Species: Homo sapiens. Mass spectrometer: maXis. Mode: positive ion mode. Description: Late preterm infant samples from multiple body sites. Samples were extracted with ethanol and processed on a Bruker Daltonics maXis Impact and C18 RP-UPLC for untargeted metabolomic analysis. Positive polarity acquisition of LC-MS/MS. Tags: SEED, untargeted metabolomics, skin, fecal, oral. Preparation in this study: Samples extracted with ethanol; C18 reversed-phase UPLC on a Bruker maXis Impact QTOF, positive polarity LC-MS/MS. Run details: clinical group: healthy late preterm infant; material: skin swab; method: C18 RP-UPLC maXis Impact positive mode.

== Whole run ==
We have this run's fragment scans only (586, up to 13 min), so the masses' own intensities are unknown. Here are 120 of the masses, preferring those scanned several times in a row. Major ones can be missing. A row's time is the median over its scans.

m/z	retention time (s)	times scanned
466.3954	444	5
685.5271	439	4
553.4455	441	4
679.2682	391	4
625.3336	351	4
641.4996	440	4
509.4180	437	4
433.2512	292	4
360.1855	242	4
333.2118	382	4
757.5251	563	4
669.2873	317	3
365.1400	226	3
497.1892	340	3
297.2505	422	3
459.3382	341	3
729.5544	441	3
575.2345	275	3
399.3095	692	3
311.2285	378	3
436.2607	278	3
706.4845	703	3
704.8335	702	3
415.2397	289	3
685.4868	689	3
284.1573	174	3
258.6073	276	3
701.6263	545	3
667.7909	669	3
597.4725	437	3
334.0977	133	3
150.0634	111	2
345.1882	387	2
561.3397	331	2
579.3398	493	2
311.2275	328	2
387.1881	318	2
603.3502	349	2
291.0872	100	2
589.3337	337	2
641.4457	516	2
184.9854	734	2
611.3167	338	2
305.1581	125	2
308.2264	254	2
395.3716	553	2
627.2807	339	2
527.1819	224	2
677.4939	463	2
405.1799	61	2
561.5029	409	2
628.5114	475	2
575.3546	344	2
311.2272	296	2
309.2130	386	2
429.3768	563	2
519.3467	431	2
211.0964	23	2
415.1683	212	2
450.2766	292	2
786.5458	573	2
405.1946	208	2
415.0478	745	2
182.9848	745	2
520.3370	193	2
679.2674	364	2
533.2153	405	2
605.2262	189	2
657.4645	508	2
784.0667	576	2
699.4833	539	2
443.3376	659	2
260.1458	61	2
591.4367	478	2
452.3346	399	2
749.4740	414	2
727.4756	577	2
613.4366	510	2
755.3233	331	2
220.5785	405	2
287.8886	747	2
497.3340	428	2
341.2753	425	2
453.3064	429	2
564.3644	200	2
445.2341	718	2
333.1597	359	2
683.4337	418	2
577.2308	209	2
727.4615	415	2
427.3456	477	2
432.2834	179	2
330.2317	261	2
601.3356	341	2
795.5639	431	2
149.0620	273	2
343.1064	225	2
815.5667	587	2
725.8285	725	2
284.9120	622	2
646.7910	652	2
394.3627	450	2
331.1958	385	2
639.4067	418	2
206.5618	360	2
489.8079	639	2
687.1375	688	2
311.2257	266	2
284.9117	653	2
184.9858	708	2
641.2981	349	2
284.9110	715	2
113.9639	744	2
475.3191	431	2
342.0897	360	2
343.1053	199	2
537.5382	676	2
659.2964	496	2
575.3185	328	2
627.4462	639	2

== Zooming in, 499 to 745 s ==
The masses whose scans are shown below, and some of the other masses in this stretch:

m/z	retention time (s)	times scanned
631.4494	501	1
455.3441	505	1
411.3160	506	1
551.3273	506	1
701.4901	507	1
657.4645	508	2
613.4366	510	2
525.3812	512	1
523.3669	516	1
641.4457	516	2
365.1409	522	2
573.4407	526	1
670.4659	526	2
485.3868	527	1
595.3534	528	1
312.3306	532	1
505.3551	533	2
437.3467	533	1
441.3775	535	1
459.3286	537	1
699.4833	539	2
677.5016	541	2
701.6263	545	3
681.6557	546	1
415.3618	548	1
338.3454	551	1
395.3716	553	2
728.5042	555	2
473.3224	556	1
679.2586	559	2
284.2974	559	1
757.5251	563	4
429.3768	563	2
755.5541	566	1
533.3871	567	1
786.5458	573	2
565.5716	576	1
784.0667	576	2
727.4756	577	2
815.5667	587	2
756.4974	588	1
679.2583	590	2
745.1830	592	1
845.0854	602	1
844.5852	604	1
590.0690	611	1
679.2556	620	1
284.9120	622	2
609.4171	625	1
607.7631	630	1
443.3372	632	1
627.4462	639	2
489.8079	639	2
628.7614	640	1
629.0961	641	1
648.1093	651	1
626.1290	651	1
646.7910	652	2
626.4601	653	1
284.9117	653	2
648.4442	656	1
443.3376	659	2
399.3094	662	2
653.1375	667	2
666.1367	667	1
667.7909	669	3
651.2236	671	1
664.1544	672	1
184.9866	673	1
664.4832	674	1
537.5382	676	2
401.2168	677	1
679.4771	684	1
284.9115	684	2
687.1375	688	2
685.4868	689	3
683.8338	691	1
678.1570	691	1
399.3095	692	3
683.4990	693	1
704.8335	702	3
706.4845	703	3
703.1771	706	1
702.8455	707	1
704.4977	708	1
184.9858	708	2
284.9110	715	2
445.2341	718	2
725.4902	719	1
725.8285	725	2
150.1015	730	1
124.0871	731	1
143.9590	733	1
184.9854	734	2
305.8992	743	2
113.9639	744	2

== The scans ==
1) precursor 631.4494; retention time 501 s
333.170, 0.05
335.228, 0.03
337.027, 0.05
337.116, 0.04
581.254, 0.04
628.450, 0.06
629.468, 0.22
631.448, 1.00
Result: Best ion formula, uncertain: C36H62NaO7+. The selected precursor is its M+2 isotope peak.

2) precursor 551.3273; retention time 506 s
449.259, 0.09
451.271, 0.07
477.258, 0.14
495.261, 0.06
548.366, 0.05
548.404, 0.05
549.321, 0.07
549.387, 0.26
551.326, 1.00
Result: Best ion formula, uncertain: C33H44FN2O4+. This scan alone may not settle the call.

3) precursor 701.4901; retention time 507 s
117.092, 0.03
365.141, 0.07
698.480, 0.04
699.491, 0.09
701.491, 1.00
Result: Best ion formula, uncertain: C36H70NaO11+. This scan alone may not settle the call.

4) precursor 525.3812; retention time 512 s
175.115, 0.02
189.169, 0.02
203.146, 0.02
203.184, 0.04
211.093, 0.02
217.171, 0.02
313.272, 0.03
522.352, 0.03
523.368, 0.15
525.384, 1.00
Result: Best ion formula, uncertain: C28H54NaO7+. This scan alone may not settle the call.

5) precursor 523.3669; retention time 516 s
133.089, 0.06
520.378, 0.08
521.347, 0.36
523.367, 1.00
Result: Best ion formula, uncertain: C28H52NaO7+. This scan alone may not settle the call.

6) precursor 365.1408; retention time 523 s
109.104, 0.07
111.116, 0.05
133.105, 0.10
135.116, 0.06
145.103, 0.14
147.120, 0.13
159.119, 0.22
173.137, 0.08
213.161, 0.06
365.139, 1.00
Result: Best ion formula, uncertain: C20H22NaO5+. This scan alone may not settle the call.

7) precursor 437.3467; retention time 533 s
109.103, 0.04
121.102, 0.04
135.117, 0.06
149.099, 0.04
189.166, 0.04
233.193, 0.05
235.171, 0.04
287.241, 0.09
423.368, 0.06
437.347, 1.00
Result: The ion is C30H45O2+. This scan alone may not settle the call. (p = 0.97).
Ranked candidates for C30H44O2 [M+H]+: CC1CCC2(C)CCC3(C)C(=CC(=O)C4C5(C)C=CC(=O)C(C)(C)C5CCC43C)C2C1C (in silico) 0.08 | CC1(C)CCC2(C)CCC3(C)C(=CC(=O)C4C5(C)C=CC(=O)C(C)(C)C5CCC43C)C2C1 (in silico) 0.05 | none of these 0.87
Annotated peaks: 109.103: C8H13+ | 121.102: C9H13+ | 135.117: C10H15+ | 189.166: C14H21+ | 233.193: C16H25O+ | 235.171: C15H23O2+ | 287.241: C20H31O+ | 437.347: C30H45O2+ precursor

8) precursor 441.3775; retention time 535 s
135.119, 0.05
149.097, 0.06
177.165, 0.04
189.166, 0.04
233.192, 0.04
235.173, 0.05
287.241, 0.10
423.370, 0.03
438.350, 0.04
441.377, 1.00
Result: Likely 11-oxo-alpha-amyrin, CC1CCC2(C)CCC3(C)C(=CC(=O)C4C5(C)CCC(O)C(C)(C)C5CCC43C)C2C1C (C30H48O2, [M+H]+). (p = 0.72). Likely class: Prenol lipids.
Ranked candidates for C30H48O2 [M+H]+: 11-oxo-alpha-amyrin, CC1CCC2(C)CCC3(C)C(=CC(=O)C4C5(C)CCC(O)C(C)(C)C5CCC43C)C2C1C 0.72 | 11-oxo-beta-amyrin, CC1(C)CCC2(C)CCC3(C)C(=CC(=O)C4C5(C)CCC(O)C(C)(C)C5CCC43C)C2C1 0.16 | none of these 0.12
Annotated peaks: 149.097: C10H13O+ | 177.165: C13H21+ | 189.166: C14H21+ | 233.192: C16H25O+ | 441.377: C30H49O2+ precursor

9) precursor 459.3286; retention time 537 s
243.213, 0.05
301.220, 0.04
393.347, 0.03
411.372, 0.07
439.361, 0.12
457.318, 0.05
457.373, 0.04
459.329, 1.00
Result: Best ion formula, uncertain: C30H44NaO2+. Another ion of the same compound would help confirm this.

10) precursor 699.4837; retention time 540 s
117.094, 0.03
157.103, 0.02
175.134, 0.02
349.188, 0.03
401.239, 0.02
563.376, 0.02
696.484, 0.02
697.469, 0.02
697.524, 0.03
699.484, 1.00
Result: Best ion formula, uncertain: C38H69NO8P+. The selected precursor is its M+1 isotope peak.

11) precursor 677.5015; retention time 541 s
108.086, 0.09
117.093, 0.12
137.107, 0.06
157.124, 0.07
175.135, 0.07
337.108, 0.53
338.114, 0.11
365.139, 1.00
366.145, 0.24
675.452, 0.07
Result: Best ion formula, uncertain: C37H70N2NaO7+. This scan alone may not settle the call.

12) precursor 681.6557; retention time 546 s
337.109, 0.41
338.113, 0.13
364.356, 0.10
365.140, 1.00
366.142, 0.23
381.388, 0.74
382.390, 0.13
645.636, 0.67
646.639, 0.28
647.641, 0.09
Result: The ion is C42H85N2O4+. This scan alone may not settle the call.

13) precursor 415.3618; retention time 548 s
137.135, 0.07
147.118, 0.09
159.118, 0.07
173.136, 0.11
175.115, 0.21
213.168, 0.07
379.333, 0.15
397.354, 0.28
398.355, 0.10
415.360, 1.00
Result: The ion is C28H47O2+. This scan alone may not settle the call.

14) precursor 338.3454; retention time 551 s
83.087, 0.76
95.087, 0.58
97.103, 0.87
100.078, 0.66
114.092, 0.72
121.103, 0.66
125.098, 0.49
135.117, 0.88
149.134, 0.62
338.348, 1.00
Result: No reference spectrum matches. Formula candidates: C22H44NO+ 0.51. If right, neutral C22H43NO, [M+H]+. Assuming C22H44NO+: assigned product ions: 149.134 C11H17+, 135.117 C10H15+, 125.098 C8H13O+, 121.103 C9H13+, 114.092 C6H12NO+, 100.078 C5H10NO+, 97.103 C7H13+, 95.087 C7H11+, 83.087 C6H11+.

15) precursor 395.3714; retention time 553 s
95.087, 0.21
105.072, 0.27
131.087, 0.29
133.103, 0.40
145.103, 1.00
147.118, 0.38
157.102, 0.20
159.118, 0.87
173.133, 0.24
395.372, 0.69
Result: Best ion formula, uncertain: C29H47+. (p = 0.84). Likely class: Steroids and steroid derivatives. This scan alone may not settle the call.
Ranked candidates: Ikshusterol, CCC(CCC(C)C1CCC2C3C(O)C=C4CC(O)CCC4(C)C3CCC12C)C(C)C as [M+H-2H2O]+ 0.13 | Stigmast-4-ene-3,6-diol, CCC(CCC(C)C1CCC2C3CC(O)C4=CC(O)CCC4(C)C3CCC12C)C(C)C as [M+H-2H2O]+ 0.03 | CCC(CCC(C)C1CCC2C3C=CC4=CC=CCC4(C)C3CCC12C)C(C)C as [M+H]+ 0.03 | none of these 0.81
Annotated peaks: 95.087: C7H11+ | 105.072: C8H9+ | 131.087: C10H11+ | 133.103: C10H13+ | 145.103: C11H13+ | 147.118: C11H15+ | 157.102: C12H13+ | 159.118: C12H15+ | 173.133: C13H17+ | 395.372: C29H47+ precursor

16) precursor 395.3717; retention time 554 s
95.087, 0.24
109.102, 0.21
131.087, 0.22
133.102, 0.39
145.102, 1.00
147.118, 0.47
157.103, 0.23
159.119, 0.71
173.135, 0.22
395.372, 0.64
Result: Best ion formula, uncertain: C29H47+. This scan alone may not settle the call. (p = 0.83).
Ranked candidates: Ikshusterol, CCC(CCC(C)C1CCC2C3C(O)C=C4CC(O)CCC4(C)C3CCC12C)C(C)C as [M+H-2H2O]+ 0.13 | Stigmast-4-ene-3,6-diol, CCC(CCC(C)C1CCC2C3CC(O)C4=CC(O)CCC4(C)C3CCC12C)C(C)C as [M+H-2H2O]+ 0.03 | CCC(CCC(C)C1CCC2C3C=CC4=CC=CCC4(C)C3CCC12C)C(C)C as [M+H]+ 0.03 | none of these 0.81
Annotated peaks: 95.087: C7H11+ | 109.102: C8H13+ | 131.087: C10H11+ | 133.102: C10H13+ | 145.102: C11H13+ | 147.118: C11H15+ | 157.103: C12H13+ | 159.119: C12H15+ | 173.135: C13H17+ | 395.372: C29H47+ precursor

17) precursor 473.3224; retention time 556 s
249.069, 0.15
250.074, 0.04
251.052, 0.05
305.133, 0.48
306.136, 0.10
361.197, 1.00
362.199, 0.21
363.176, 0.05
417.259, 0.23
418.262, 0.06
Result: C29H46O3P+; most likely C29H45O3P as [M+H]+. No structure assigned. (p = 0.78). Likely class: Benzene and substituted derivatives. This scan alone may not settle the call.
Ranked candidates for C29H45O3P [M+H]+: CC(C)(C)c1ccc(OP(C)(=O)Oc2ccc(C(C)(C)C)cc2C(C)(C)C)c(C(C)(C)C)c1 0.20 | bis(2,4-ditert-butylphenyl) methyl phosphite, COP(Oc1ccc(C(C)(C)C)cc1C(C)(C)C)Oc1ccc(C(C)(C)C)cc1C(C)(C)C 0.11 | Cc1cc(C(C)(C)C)c(OP(O)Oc2ccc(C(C)(C)C)cc2C(C)(C)C)c(C(C)(C)C)c1 0.09 | none of these 0.60
Annotated peaks: 305.133: C17H22O3P+ | 361.197: C21H30O3P+ | 417.259: C25H38O3P+

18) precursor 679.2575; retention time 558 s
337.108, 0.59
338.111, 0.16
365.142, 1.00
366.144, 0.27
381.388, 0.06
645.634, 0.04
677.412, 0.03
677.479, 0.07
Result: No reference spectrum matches. Formula candidates: C33H43O15+ 0.21; C40H39O10+ 0.09.

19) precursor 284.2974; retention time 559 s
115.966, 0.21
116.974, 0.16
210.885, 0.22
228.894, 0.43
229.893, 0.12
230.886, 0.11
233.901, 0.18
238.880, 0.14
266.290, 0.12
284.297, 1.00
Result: Likely inorganic or metal-containing ion. (p = 0.80)

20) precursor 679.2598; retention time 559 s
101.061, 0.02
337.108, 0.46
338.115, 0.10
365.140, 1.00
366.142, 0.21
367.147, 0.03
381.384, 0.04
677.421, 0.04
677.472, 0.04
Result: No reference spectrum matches. Formula candidates: C33H43O15+ 0.40.

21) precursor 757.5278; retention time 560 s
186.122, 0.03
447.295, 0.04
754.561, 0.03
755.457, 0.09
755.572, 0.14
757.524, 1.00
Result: Best ion formula, uncertain: C42H75N2NaO6P+. Another ion of the same compound would help confirm this.

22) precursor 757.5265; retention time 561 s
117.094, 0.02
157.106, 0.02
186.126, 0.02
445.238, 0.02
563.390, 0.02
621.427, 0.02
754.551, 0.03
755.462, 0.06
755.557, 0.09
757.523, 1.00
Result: Best ion formula, uncertain: C42H75N2NaO6P+. Another ion of the same compound would help confirm this.

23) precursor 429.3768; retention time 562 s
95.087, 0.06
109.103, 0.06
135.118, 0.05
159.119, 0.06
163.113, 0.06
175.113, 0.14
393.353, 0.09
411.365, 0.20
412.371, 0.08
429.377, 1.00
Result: [M+H]+ of C29H48O2; a weak lead is CCC(CCC(C)C1CCC2C3C(=O)C=C4CC(O)CCC4(C)C3CCC12C)C(C)C or something close to it. (p = 0.51). Likely class: Steroids and steroid derivatives.
Ranked candidates for C29H48O2 [M+H]+: CCC(CCC(C)C1CCC2C3C(=O)C=C4CC(O)CCC4(C)C3CCC12C)C(C)C 0.35 | CCC(CCC(C)C1CCC2C3C(C=O)=C4CC(O)CCC4(C)C3CCC12C)C(C)C 0.07 | Stigmastane-3,6-dione, CCC(CCC(C)C1CCC2C3CC(=O)C4CC(=O)CCC4(C)C3CCC12C)C(C)C 0.05 | none of these 0.53
Annotated peaks: 95.087: C7H11+ | 109.103: C8H13+ | 135.118: C10H15+ | 159.119: C12H15+ | 163.113: C11H15O+ | 175.113: C12H15O+ | 393.353: C29H45+ | 411.365: C29H47O+ | 429.377: C29H49O2+ precursor

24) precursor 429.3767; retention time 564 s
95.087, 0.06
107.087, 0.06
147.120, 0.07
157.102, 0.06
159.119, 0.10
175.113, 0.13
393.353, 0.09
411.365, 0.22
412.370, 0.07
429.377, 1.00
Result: [M+H]+ of C29H48O2; a weak lead is CCC(CCC(C)C1CCC2C3C(=O)C=C4CC(O)CCC4(C)C3CCC12C)C(C)C or something close to it. (p = 0.51). Likely class: Steroids and steroid derivatives.
Ranked candidates for C29H48O2 [M+H]+: CCC(CCC(C)C1CCC2C3C(=O)C=C4CC(O)CCC4(C)C3CCC12C)C(C)C 0.24 | 6alpha-hydroxystigmast-4-en-3-one, CCC(CCC(C)C1CCC2C3CC(O)C4=CC(=O)CCC4(C)C3CCC12C)C(C)C 0.10 | CCC(CCC(C)C1CCC2C3C(C=O)=C4CC(O)CCC4(C)C3CCC12C)C(C)C 0.05 | none of these 0.61
Annotated peaks: 95.087: C7H11+ | 107.087: C8H11+ | 157.102: C12H13+ | 159.119: C12H15+ | 175.113: C12H15O+ | 393.353: C29H45+ | 411.365: C29H47O+ | 429.377: C29H49O2+ precursor

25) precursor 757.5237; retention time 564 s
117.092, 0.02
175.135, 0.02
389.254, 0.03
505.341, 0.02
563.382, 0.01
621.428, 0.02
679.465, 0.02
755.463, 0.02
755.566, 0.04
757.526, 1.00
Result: Best ion formula, uncertain: C42H75N2NaO6P+. Another ion of the same compound would help confirm this.

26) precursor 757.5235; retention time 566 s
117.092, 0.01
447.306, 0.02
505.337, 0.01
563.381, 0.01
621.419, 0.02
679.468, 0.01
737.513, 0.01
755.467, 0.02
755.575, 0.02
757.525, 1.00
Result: Best ion formula, uncertain: C42H75N2NaO6P+. Another ion of the same compound would help confirm this.

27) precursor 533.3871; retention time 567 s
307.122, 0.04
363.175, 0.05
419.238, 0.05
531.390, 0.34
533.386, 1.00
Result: Best ion formula, uncertain: C30H54NaO6+. Another ion of the same compound would help confirm this.

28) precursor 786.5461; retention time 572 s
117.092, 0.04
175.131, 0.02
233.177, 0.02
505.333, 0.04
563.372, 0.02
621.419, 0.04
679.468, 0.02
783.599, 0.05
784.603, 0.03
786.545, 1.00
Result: Best ion formula, uncertain: C44H78NNaO7P+. Another ion of the same compound would help confirm this. (p = 0.64).
Annotated peaks: 117.092: C6H13O2+ | 175.131: C9H19O3+ | 233.177: C12H25O4+ | 786.545: C44H78NNaO7P+ precursor

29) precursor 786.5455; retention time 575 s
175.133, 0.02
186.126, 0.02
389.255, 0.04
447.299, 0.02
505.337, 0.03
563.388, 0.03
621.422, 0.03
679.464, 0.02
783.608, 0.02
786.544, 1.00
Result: Best ion formula, uncertain: C44H78NNaO7P+. Another ion of the same compound would help confirm this. (p = 0.75).
Annotated peaks: 175.133: C9H19O3+ | 786.544: C44H78NNaO7P+ precursor

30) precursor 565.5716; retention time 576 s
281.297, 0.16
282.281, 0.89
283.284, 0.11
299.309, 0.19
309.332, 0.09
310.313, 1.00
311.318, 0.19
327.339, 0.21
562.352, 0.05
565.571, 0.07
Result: Likely N-[2-(hexadecanoylamino)ethyl]octadecanamide, CCCCCCCCCCCCCCCCCC(=O)NCCNC(=O)CCCCCCCCCCCCCCC or a close isomer (C36H72N2O2, [M+H]+). (p = 0.73). Likely class: Fatty Acyls.
Annotated peaks: 281.297: C18H37N2+ | 282.281: C18H36NO+ | 299.309: C18H39N2O+ | 310.313: C20H40NO+ | 327.339: C20H43N2O+ | 565.571: C36H73N2O2+ precursor

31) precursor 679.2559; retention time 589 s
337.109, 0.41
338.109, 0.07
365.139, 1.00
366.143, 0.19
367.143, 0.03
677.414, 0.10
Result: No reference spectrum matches. Formula candidates: C33H43O15+ 0.14; C40H39O10+ 0.08.

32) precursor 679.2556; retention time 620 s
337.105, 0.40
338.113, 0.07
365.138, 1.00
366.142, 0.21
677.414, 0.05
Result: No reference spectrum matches. Formula candidates: C40H39O10+ 0.11.

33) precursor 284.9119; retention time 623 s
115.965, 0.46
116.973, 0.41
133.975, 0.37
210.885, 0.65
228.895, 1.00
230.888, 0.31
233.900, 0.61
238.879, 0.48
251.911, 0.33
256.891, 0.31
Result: Likely inorganic or metal-containing ion. (p = 0.80)

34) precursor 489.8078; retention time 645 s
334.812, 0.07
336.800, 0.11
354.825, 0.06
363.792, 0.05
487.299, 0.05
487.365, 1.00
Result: Likely inorganic or metal-containing ion. (p = 0.80)

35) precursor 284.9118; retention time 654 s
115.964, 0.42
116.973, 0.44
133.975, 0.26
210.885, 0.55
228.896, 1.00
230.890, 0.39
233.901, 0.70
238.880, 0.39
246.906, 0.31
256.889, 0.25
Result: Likely inorganic or metal-containing ion. (p = 0.80)

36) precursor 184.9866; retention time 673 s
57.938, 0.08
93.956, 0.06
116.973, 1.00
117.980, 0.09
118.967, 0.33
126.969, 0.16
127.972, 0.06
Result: Likely inorganic or metal-containing ion. (p = 0.80)

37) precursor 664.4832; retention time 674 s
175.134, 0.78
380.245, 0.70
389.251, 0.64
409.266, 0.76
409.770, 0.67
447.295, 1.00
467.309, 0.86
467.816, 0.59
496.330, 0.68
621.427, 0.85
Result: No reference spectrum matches. Formula candidates: C35H70NO8S+ 0.18.

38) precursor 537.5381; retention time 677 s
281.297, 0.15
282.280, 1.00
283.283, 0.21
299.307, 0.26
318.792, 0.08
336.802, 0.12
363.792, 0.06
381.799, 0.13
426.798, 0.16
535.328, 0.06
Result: [M+H]+ of C34H68N2O2; a weak lead is N-[2-(hexadecanoylamino)ethyl]hexadecanamide, CCCCCCCCCCCCCCCC(=O)NCCNC(=O)CCCCCCCCCCCCCCC or something close to it. (p = 0.66). Likely class: Fatty Acyls.
Annotated peaks: 281.297: C18H37N2+ | 282.280: C18H36NO+ | 299.307: C18H39N2O+

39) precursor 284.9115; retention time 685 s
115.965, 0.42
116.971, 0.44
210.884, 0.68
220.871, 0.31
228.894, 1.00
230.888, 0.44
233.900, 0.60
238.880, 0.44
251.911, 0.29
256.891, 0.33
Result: Likely inorganic or metal-containing ion. (p = 0.80)

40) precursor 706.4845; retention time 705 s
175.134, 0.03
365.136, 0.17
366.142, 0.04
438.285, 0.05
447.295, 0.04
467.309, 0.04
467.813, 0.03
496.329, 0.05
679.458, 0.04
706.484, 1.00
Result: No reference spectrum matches. Formula candidates: C40H69NO7P+ 0.17.

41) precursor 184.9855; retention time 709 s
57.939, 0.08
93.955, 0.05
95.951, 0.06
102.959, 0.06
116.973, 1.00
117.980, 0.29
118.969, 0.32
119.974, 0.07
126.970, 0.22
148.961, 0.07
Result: Likely inorganic or metal-containing ion. (p = 0.80)

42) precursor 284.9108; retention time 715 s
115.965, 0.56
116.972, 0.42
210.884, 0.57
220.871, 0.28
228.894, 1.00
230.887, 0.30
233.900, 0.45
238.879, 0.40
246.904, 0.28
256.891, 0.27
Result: Likely inorganic or metal-containing ion. (p = 0.80)

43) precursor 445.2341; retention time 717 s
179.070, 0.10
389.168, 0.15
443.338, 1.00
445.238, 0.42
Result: Best ion formula, uncertain: C20H39NaO7P+. Another ion of the same compound would help confirm this. Much of the strong signal is not assigned to this ion.

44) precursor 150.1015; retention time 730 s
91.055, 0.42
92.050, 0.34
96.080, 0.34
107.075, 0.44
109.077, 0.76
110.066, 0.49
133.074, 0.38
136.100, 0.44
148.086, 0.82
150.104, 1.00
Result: Best ion formula, uncertain: C8H12N3+. This scan alone may not settle the call. (p = 0.87).
Annotated peaks: 91.055: C7H7+ | 92.050: C6H6N+ | 96.080: C6H10N+ | 109.077: C6H9N2+ | 150.104: C8H12N3+ precursor

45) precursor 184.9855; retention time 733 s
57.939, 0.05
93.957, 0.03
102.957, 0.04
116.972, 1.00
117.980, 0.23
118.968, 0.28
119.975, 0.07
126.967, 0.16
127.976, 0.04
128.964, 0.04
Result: Likely inorganic or metal-containing ion. (p = 0.80)

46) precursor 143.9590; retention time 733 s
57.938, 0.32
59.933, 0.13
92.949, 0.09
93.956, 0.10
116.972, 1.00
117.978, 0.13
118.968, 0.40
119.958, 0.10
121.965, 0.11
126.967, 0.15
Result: Likely inorganic or metal-containing ion. (p = 0.80)

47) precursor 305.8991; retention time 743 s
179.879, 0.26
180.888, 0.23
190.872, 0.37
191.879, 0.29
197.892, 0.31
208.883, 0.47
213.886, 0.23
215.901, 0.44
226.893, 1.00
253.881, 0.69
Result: Likely inorganic or metal-containing ion. (p = 0.80)

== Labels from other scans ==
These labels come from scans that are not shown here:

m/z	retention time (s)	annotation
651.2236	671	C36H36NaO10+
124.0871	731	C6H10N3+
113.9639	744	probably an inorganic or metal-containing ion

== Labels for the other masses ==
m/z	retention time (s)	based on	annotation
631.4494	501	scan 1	perhaps an isotope peak of C36H62NaO7+
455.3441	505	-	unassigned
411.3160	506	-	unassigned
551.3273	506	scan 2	tentatively C33H44FN2O4+
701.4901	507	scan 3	tentatively C36H70NaO11+
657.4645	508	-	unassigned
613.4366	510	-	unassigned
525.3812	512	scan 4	tentatively C28H54NaO7+
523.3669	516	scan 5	tentatively C28H52NaO7+
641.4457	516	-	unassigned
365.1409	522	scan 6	tentatively C20H22NaO5+
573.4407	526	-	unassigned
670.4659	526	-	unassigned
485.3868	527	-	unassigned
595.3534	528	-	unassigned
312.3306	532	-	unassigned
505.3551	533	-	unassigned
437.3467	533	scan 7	probably C30H45O2+
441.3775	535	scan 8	likely 11-oxo-alpha-amyrin, C30H48O2 [M+H]+
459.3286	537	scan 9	tentatively C30H44NaO2+
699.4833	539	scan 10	perhaps an isotope peak of C38H69NO8P+
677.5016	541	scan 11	tentatively C37H70N2NaO7+
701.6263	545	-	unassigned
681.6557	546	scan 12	probably C42H85N2O4+
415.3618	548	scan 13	probably C28H47O2+
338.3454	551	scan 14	unassigned
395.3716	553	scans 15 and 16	tentatively C29H47+
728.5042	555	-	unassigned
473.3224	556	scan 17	probably C29H45O3P [M+H]+
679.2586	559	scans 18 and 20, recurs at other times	unassigned (perhaps background, or a peak's tail)
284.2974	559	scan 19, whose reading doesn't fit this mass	unassigned
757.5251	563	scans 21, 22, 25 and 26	tentatively C42H75N2NaO6P+
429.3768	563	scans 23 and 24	tentatively CCC(CCC(C)C1CCC2C3C(=O)C=C4CC(O)CCC4(C)C3CCC12C)C(C)C or an isomer, C29H48O2 [M+H]+
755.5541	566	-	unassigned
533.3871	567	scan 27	tentatively C30H54NaO6+
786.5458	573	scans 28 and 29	tentatively C44H78NNaO7P+
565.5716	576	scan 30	likely N-[2-(hexadecanoylamino)ethyl]octadecanamide or an isomer, C36H72N2O2 [M+H]+, usually a lab contaminant
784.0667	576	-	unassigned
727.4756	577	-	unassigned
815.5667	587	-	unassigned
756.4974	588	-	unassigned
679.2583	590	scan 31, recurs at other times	unassigned (perhaps background, or a peak's tail)
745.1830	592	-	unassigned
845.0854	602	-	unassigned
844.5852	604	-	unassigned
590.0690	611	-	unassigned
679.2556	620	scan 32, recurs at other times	unassigned (perhaps background, or a peak's tail)
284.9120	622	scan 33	probably an inorganic or metal-containing ion
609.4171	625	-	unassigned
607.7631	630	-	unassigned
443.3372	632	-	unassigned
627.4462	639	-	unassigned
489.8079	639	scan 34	probably an inorganic or metal-containing ion
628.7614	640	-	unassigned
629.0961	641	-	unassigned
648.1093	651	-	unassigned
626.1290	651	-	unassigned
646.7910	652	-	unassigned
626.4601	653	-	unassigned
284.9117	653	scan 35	probably an inorganic or metal-containing ion
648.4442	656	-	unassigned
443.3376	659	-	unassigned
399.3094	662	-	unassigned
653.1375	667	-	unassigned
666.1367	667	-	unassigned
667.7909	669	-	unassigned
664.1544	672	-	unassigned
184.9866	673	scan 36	probably an inorganic or metal-containing ion
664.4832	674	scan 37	unassigned
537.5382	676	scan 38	tentatively N-[2-(hexadecanoylamino)ethyl]hexadecanamide or an isomer, C34H68N2O2 [M+H]+, usually a lab contaminant
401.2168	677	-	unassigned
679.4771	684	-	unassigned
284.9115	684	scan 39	probably an inorganic or metal-containing ion
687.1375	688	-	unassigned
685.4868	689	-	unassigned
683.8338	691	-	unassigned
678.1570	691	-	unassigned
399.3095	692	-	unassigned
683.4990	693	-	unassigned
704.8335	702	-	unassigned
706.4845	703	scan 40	unassigned
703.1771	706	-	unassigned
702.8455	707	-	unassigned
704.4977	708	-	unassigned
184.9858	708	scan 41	probably an inorganic or metal-containing ion
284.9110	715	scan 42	probably an inorganic or metal-containing ion
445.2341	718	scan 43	tentatively C20H39NaO7P+ (the spectrum may be mixed)
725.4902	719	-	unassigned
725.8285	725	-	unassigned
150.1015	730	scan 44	tentatively C8H12N3+
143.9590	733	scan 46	probably an inorganic or metal-containing ion
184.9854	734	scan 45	probably an inorganic or metal-containing ion
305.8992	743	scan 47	probably an inorganic or metal-containing ion